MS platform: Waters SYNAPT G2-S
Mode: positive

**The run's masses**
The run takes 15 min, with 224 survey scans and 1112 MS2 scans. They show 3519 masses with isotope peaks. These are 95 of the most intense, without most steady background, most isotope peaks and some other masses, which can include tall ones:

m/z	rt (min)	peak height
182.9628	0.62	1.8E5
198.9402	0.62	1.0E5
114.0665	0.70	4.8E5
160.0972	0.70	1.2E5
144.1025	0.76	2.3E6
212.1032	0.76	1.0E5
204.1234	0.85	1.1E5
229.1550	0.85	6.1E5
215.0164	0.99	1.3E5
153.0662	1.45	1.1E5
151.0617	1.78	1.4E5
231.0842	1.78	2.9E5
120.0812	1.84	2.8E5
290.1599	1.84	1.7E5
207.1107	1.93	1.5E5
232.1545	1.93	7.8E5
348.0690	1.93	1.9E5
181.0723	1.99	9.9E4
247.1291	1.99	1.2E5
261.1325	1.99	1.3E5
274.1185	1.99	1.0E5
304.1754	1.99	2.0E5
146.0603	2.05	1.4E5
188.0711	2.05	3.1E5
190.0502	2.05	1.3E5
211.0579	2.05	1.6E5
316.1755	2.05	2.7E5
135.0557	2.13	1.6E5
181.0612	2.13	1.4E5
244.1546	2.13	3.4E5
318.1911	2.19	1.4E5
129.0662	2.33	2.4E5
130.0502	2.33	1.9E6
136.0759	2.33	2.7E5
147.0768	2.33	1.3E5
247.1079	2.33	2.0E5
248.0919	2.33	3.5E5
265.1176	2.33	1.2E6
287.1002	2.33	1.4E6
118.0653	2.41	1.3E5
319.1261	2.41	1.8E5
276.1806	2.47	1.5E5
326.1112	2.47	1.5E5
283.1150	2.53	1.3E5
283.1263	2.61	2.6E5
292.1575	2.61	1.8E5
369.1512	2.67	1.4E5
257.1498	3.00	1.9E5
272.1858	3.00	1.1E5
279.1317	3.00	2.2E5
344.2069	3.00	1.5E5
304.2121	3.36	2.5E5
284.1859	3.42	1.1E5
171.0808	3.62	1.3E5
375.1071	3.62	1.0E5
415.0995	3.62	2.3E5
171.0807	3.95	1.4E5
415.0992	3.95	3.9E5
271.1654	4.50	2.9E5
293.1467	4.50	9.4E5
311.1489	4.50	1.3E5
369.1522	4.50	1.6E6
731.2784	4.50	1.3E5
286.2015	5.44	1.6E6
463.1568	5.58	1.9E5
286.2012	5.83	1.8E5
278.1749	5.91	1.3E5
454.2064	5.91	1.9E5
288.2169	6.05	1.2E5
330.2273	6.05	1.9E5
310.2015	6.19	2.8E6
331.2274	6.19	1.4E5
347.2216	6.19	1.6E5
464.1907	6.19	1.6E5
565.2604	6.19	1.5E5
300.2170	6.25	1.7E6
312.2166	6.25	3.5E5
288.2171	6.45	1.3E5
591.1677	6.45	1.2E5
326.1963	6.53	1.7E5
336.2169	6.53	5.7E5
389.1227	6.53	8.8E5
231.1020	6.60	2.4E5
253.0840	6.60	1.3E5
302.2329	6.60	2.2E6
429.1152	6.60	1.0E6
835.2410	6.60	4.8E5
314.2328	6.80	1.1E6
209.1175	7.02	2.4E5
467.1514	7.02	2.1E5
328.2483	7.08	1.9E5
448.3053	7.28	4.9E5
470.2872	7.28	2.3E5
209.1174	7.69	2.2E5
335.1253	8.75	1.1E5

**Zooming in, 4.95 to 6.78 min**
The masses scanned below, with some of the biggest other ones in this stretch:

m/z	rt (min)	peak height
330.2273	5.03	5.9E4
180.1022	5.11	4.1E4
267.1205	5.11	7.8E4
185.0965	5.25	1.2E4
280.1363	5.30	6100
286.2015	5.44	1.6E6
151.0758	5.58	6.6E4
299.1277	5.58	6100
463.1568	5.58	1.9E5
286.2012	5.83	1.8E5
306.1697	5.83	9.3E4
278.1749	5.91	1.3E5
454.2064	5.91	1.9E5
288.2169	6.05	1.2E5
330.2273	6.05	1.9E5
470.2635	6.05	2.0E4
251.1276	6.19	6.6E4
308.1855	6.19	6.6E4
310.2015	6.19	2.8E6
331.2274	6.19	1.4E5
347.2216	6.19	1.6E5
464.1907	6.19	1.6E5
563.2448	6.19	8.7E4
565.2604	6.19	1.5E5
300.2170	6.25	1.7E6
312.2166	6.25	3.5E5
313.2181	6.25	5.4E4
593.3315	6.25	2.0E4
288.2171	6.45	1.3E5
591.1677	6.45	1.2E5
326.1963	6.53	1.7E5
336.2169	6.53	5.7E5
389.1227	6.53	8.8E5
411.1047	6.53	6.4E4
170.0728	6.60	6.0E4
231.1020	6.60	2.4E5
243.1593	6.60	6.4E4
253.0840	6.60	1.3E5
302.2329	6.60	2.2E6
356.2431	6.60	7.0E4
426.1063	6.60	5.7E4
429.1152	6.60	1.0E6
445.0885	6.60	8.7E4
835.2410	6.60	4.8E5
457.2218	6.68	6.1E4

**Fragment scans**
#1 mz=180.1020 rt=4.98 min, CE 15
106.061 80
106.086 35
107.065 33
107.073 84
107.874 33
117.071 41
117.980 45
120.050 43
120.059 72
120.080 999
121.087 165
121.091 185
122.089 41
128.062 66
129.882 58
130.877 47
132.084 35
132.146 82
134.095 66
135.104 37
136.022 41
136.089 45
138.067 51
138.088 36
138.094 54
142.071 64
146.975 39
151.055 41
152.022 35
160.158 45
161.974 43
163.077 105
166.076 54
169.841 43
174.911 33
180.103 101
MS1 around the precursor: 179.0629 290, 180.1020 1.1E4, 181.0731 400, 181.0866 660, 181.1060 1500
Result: Ion formula C10H14NO2+; adduct and structure open. (p = 1.00).
Annotated peaks:
  117.071 C9H9+
  120.080 C8H10N+
  180.103 precursor

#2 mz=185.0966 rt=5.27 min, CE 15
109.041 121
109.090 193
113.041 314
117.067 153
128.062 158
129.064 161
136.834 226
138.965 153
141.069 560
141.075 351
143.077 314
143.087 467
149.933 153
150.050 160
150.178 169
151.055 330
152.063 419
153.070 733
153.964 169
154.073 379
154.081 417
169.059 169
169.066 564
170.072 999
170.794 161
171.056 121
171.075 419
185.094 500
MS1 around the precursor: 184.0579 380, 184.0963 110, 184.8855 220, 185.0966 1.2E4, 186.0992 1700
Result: Precursor loses CH4O to 153.070, C2H2O to 143.087. Candidate ion formulas, none certain: C13H13O+, score 0.92. If C13H13O+: fragment formulas: 169.066 C12H9O+, 153.070 C12H9+, 151.055 C12H7+, 143.087 C11H11+, 141.069 C11H9+. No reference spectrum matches.

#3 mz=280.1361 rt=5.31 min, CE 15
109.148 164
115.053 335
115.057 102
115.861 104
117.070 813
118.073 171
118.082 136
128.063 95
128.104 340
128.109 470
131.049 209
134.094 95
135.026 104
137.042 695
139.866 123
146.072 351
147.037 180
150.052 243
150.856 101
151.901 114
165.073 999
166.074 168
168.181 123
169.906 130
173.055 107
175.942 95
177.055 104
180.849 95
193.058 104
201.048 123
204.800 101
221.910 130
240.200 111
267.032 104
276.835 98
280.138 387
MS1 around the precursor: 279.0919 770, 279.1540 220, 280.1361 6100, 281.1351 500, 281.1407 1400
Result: Ion formula C15H22NO2S+; adduct and structure open. (p = 0.96).
Annotated peaks:
  115.053 C9H7+
  115.057 C6H11S+
  117.070 C9H9+
  131.049 C9H7O+
  135.026 C8H7S+
  137.042 C8H9S+
  165.073 C10H13S+
  280.138 precursor

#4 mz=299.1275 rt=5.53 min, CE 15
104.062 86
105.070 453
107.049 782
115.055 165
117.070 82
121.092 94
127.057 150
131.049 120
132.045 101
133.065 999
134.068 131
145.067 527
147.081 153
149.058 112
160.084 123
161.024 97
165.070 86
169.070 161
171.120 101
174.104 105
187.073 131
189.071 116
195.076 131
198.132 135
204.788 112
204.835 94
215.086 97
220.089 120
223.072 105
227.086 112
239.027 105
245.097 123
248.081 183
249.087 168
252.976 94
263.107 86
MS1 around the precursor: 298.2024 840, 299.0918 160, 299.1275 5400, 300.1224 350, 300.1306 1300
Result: Ion formula C18H19O4+; adduct and structure open. (p = 0.99).
Annotated peaks:
  105.070 C8H9+
  107.049 C7H7O+
  115.055 C9H7+
  117.070 C9H9+
  131.049 C9H7O+
  133.065 C9H9O+
  147.081 C10H11O+
  161.024 C9H5O3+
  165.070 C13H9+
  189.071 C15H9+
  215.086 C17H11+
  227.086 C18H11+
  245.097 C18H13O+
  263.107 C18H15O2+
Candidates for C18H18O4 [M+H]+, with the chance of each:
  Enterolactone, O=C1OCC(Cc2cccc(O)c2)C1Cc1cccc(O)c1: 0.24
  3,4-bis[(4-hydroxyphenyl)methyl]oxolan-2-one, O=C1OCC(Cc2ccc(O)cc2)C1Cc1ccc(O)cc1: 0.06
  none of these: 0.70

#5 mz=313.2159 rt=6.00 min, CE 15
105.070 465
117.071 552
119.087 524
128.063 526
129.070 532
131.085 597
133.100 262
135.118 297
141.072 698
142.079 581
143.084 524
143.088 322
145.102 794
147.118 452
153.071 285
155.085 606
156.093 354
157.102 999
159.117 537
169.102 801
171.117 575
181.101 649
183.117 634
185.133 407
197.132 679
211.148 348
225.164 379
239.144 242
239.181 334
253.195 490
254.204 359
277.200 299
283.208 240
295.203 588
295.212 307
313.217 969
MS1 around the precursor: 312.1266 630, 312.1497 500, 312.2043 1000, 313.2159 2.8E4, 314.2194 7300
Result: Ion formula C21H29O2+; adduct and structure open. (p = 1.00).
Annotated peaks:
  105.070 C8H9+
  117.071 C9H9+
  119.087 C9H11+
  129.070 C10H9+
  131.085 C10H11+
  135.118 C10H15+
  145.102 C11H13+
  147.118 C11H15+
  153.071 C12H9+
  155.085 C12H11+
  157.102 C12H13+
  159.117 C12H15+
  169.102 C13H13+
  171.117 C13H15+
  181.101 C14H13+
  183.117 C14H15+
  185.133 C14H17+
  197.132 C15H17+
  211.148 C16H19+
  225.164 C17H21+
  239.144 C17H19O+
  239.181 C18H23+
  253.195 C19H25+
  283.208 C20H27O+
  313.217 precursor

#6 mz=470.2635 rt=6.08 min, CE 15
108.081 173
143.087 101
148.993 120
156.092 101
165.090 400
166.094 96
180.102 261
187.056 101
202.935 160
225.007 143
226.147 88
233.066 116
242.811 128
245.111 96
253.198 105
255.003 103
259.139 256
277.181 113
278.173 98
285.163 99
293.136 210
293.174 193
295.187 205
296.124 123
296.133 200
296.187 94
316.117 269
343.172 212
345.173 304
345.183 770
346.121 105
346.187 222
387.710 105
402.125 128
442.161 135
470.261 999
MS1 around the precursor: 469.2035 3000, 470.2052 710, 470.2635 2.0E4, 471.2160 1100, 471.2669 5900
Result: Fragments with one fitting formula: 143.087 C11H11+, 108.081 C7H10N+. Formula: undetermined. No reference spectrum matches.

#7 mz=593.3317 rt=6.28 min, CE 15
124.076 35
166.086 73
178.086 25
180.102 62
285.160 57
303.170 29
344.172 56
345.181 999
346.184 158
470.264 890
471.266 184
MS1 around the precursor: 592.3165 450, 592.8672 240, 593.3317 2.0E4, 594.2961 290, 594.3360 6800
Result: Ion C33H45N4O6+, likely [M+H]+ of C33H44N4O6; structure open. (p = 0.97). Class: Tetrapyrroles and derivatives.
Annotated peaks:
  166.086 C9H12NO2+
  180.102 C10H14NO2+
  285.160 C17H21N2O2+
  345.181 C19H25N2O4+
  470.264 C26H36N3O5+
Candidates for C33H44N4O6 [M+H]+, with the chance of each:
  Urobilinogen, CCC1=C(C)C(Cc2[nH]c(Cc3[nH]c(CC4NC(=O)C(C)=C4CC)c(C)c3CCC(=O)O)c(CCC(=O)O)c2C)NC1=O: 0.49
  CCC1=C(C)C(Cc2[nH]c(Cc3[nH]c(CC4NC(=O)C(CC)=C4C)c(C)c3CCC(=O)O)c(CCC(=O)O)c2C)NC1=O: 0.03
  CCC=C(C)C(Cc1[nH]c(C=C2N=C(CC3NC(=O)C(C)=C3CC)C(C)=C2CCC(=O)O)c(CCC(=O)O)c1C)NC=O: 0.03
  none of these: 0.45

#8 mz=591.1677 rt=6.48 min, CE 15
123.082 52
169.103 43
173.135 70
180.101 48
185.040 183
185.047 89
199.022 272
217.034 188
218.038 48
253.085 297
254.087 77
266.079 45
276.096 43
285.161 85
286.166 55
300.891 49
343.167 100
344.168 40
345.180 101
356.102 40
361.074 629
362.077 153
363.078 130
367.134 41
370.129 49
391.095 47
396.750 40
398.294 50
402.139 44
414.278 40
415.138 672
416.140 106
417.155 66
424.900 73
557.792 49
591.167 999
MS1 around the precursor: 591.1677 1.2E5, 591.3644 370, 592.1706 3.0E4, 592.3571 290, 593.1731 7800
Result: Best ion formula, uncertain: C26H32NaO14+. (p = 0.81).
Annotated peaks:
  169.103 C13H13+
  199.022 C6H8NaO6+
  217.034 C8H9O7+
  345.180 C22H26NaO2+
  415.138 C20H24NaO8+
  591.167 precursor

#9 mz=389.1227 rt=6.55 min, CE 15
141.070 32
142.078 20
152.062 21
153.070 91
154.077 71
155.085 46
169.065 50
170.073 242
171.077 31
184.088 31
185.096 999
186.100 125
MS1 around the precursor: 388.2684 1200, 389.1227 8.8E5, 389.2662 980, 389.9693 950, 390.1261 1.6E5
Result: Best ion formula, uncertain: C20H21O8+. (p = 0.76).
Annotated peaks:
  153.070 C12H9+
  155.085 C12H11+
  169.065 C12H9O+
  185.096 C13H13O+

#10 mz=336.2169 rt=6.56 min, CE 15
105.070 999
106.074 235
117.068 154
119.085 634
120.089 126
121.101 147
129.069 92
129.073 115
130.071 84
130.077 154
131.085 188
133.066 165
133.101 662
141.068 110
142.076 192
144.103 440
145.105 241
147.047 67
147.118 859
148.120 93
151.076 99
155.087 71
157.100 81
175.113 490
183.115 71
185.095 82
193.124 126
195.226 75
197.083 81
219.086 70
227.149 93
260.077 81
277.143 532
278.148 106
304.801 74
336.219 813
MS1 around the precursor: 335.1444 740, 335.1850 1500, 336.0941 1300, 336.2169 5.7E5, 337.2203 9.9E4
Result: Ion C19H30NO4+, likely [M+H]+ of C19H29NO4; structure open. (p = 0.75).
Annotated peaks:
  105.070 C8H9+
  119.085 C9H11+
  121.101 C9H13+
  129.069 C10H9+
  131.085 C10H11+
  133.066 C9H9O+
  133.101 C10H13+
  144.103 C7H14NO2+
  147.118 C11H15+
  151.076 C9H11O2+
  157.100 C12H13+
  175.113 C12H15O+
  197.083 C10H13O4+
  277.143 C16H21O4+
  336.219 precursor

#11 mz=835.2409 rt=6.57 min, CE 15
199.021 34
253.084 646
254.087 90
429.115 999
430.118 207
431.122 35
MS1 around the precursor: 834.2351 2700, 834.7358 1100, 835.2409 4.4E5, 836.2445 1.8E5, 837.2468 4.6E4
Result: Best ion formula, uncertain: C40H44NaO18+. (p = 0.83).
Annotated peaks:
  253.084 C14H14NaO3+

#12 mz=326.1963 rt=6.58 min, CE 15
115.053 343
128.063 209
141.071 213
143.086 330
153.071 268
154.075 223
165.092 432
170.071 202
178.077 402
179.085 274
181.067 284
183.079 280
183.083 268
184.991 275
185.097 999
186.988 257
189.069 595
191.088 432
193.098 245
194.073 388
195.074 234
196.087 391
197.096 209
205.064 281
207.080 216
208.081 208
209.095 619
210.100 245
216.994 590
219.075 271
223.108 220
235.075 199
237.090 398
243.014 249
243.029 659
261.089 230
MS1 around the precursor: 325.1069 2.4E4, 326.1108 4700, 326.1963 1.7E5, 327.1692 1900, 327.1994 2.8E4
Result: Best ion formula, uncertain: C17H28NO5+. This scan alone may not settle the call. Some main peaks are unassigned, so the spectrum may be mixed.

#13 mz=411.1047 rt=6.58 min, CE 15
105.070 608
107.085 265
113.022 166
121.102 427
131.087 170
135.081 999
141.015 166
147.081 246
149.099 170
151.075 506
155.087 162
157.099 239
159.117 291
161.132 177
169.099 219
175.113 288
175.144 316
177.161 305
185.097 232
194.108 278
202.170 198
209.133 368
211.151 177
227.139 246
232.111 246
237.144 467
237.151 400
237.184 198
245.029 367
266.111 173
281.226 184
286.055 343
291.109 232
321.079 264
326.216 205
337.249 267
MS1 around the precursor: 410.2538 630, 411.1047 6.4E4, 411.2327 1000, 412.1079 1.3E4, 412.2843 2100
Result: Best ion formula, uncertain: C20H20NaO8+. This ion alone may not settle the call. (p = 0.75).
Annotated peaks:
  105.070 C8H9+
  107.085 C8H11+
  121.102 C9H13+
  135.081 C9H11O+
  141.015 C4H6NaO4+
  147.081 C10H11O+
  151.075 C9H11O2+
  155.087 C12H11+
  159.117 C12H15+
  161.132 C12H17+
  175.113 C12H15O+
  185.097 C13H13O+
  209.133 C16H17+
  245.029 C9H9O8+

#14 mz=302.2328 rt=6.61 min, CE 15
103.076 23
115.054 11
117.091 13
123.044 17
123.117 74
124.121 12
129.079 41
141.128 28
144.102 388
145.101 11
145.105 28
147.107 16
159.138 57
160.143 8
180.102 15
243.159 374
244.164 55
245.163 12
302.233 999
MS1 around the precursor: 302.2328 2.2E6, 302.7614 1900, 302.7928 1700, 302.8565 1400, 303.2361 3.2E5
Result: Probably CAR 9:0, C16H31NO4, as [M+H]+. (p = 0.80).
Annotated peaks:
  103.076 C5H11O2+
  123.044 C7H7O2+
  123.117 C9H15+
  141.128 C9H17O+
  144.102 C7H14NO2+
  159.138 C9H19O2+
  243.159 C13H23O4+
  302.233 precursor

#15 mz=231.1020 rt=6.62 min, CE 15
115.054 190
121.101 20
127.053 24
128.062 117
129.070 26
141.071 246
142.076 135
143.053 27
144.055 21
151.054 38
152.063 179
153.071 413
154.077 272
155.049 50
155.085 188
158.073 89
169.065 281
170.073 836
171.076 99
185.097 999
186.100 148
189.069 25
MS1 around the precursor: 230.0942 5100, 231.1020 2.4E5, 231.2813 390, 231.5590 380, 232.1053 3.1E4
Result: Ion C14H15O3+, likely [M+H]+ of C14H14O3; structure open. (p = 0.97).
Annotated peaks:
  115.054 C9H7+
  141.071 C11H9+
  153.071 C12H9+
  155.049 C11H7O+
  155.085 C12H11+
  169.065 C12H9O+
  185.097 C13H13O+

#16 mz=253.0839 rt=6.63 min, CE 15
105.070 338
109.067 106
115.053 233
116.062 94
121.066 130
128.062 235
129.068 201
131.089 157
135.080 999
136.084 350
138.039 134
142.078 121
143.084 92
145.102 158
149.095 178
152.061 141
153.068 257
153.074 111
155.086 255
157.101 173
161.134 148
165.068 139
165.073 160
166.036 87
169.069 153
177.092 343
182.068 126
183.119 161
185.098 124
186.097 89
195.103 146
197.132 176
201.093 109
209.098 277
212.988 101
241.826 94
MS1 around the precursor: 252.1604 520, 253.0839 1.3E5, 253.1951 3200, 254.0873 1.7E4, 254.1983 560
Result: Elutes with scan 15, and the two masses fit one molecule, C14H14O3, as [M+H]+ there and [M+Na]+ here. [M+Na]+ of C14H14O3; best candidate, uncertain: Kawain, COC1=CC(=O)OC(C=Cc2ccccc2)C1. (p = 0.56).
Annotated peaks:
  105.070 C8H9+
  121.066 C8H9O+
  135.080 C9H11O+
  145.102 C11H13+
  155.086 C12H11+
  157.101 C12H13+
  177.092 C11H13O2+
  201.093 C13H13O2+
Candidates for C14H14O3 [M+Na]+, with the chance of each:
  Kawain, COC1=CC(=O)OC(C=Cc2ccccc2)C1: 0.56
  none of these: 0.44

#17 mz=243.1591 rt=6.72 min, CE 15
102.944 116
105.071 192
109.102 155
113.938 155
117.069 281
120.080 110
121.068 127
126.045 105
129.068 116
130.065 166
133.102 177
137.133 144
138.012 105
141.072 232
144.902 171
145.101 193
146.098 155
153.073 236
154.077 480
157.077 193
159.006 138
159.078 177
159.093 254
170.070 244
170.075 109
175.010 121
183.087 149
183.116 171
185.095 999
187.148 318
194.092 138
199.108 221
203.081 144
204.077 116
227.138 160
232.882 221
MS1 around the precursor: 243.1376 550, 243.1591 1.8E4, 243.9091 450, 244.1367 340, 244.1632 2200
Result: Appears at about the same time as scan 14, which has this ion among its fragments, so it may be a piece formed before the scan. Without that clue: Fragments with one fitting formula: 146.098 C10H12N+, 137.133 C10H17+, 130.065 C9H8N+, 109.102 C8H13+. Candidate ion formulas, none certain: C14H19N4+, score 0.19. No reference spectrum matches.

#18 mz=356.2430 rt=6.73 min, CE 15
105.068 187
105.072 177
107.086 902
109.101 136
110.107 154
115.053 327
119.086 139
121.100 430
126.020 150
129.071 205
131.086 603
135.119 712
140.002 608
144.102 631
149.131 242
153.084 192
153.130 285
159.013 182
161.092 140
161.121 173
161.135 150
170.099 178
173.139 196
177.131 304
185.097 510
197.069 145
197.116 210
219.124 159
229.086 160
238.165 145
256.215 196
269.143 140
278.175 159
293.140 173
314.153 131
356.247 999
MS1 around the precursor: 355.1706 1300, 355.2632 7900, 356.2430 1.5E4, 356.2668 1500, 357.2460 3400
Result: Best ion formula, uncertain: C19H34NO5+.

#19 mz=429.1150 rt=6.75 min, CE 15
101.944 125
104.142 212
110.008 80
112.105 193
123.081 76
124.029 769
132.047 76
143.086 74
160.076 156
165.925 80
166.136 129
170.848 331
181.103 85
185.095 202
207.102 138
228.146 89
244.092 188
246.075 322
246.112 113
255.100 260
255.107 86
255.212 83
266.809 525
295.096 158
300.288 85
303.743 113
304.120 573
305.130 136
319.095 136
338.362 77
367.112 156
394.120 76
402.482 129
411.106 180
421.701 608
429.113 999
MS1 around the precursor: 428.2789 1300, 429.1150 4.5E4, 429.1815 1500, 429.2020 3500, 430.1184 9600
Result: Best ion formula, uncertain: C20H22NaO9+. This scan alone may not settle the call.

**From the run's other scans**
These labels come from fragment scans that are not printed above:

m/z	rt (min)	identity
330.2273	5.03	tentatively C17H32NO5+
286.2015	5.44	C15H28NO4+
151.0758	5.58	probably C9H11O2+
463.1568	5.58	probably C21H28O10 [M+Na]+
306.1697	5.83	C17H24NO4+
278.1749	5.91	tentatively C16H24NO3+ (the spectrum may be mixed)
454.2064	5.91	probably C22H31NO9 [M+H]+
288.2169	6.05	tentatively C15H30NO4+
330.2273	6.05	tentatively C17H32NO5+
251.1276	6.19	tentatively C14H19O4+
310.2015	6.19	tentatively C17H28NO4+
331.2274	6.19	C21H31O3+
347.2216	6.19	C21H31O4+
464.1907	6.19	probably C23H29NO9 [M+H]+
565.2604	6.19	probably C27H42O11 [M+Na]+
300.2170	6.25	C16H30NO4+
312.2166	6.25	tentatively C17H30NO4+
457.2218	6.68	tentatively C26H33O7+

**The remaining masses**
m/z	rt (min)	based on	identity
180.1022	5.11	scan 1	C10H14NO2+
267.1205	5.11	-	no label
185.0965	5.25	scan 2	no label
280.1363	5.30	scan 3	C15H22NO2S+
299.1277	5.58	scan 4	C18H19O4+
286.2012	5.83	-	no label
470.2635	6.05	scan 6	no label
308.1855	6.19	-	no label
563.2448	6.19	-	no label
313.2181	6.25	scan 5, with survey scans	probably an isotope peak of 312.2166, and not the ion that its scan alone suggests
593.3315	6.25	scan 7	probably C33H44N4O6 [M+H]+
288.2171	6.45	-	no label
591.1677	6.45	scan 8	tentatively C26H32NaO14+
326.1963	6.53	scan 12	tentatively C17H28NO5+ (the spectrum may be mixed)
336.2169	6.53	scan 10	probably C19H29NO4 [M+H]+
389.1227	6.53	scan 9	tentatively C20H21O8+
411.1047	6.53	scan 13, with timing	C20H20NaO8+, probably an in-source fragment of the molecule that gives 429.1152 (tentatively C20H22O9)
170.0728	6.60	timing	probably an in-source fragment of the molecule that gives 389.1227 (tentatively C20H21O8+)
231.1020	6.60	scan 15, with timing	probably [M+H]+ of the molecule that gives 253.0840 (tentatively Kawain)
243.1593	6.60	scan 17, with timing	probably an in-source fragment of the molecule that gives 302.2329 (likely CAR 9:0)
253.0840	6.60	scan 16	tentatively Kawain, C14H14O3 [M+Na]+
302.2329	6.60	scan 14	likely CAR 9:0, C16H31NO4 [M+H]+
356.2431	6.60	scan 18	tentatively C19H34NO5+
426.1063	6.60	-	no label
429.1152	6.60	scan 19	tentatively C20H22NaO9+, which with 445.0885, 835.2410 and 411.1047 fits [M+Na]+ of C20H22O9
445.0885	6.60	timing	probably [M+K]+ of the molecule that gives 429.1152 (tentatively C20H22O9)
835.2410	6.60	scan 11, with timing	probably [2M+Na]+ of the molecule that gives 429.1152 (tentatively C20H22O9)

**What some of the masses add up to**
- At 6.60 min, 2 masses probably come from one molecule, likely CAR 9:0 (C16H31NO4): 302.2329 [M+H]+ and 243.1593 fragment.
- At 6.60 min, 2 masses probably come from one molecule, tentatively Kawain (C14H14O3): 253.0840 [M+Na]+ and 231.1020 [M+H]+.
- At 6.60 min, 4 masses probably come from one molecule, C20H22O9: 429.1152 [M+Na]+, 445.0885 [M+K]+, 835.2410 [2M+Na]+ and 411.1047 fragment.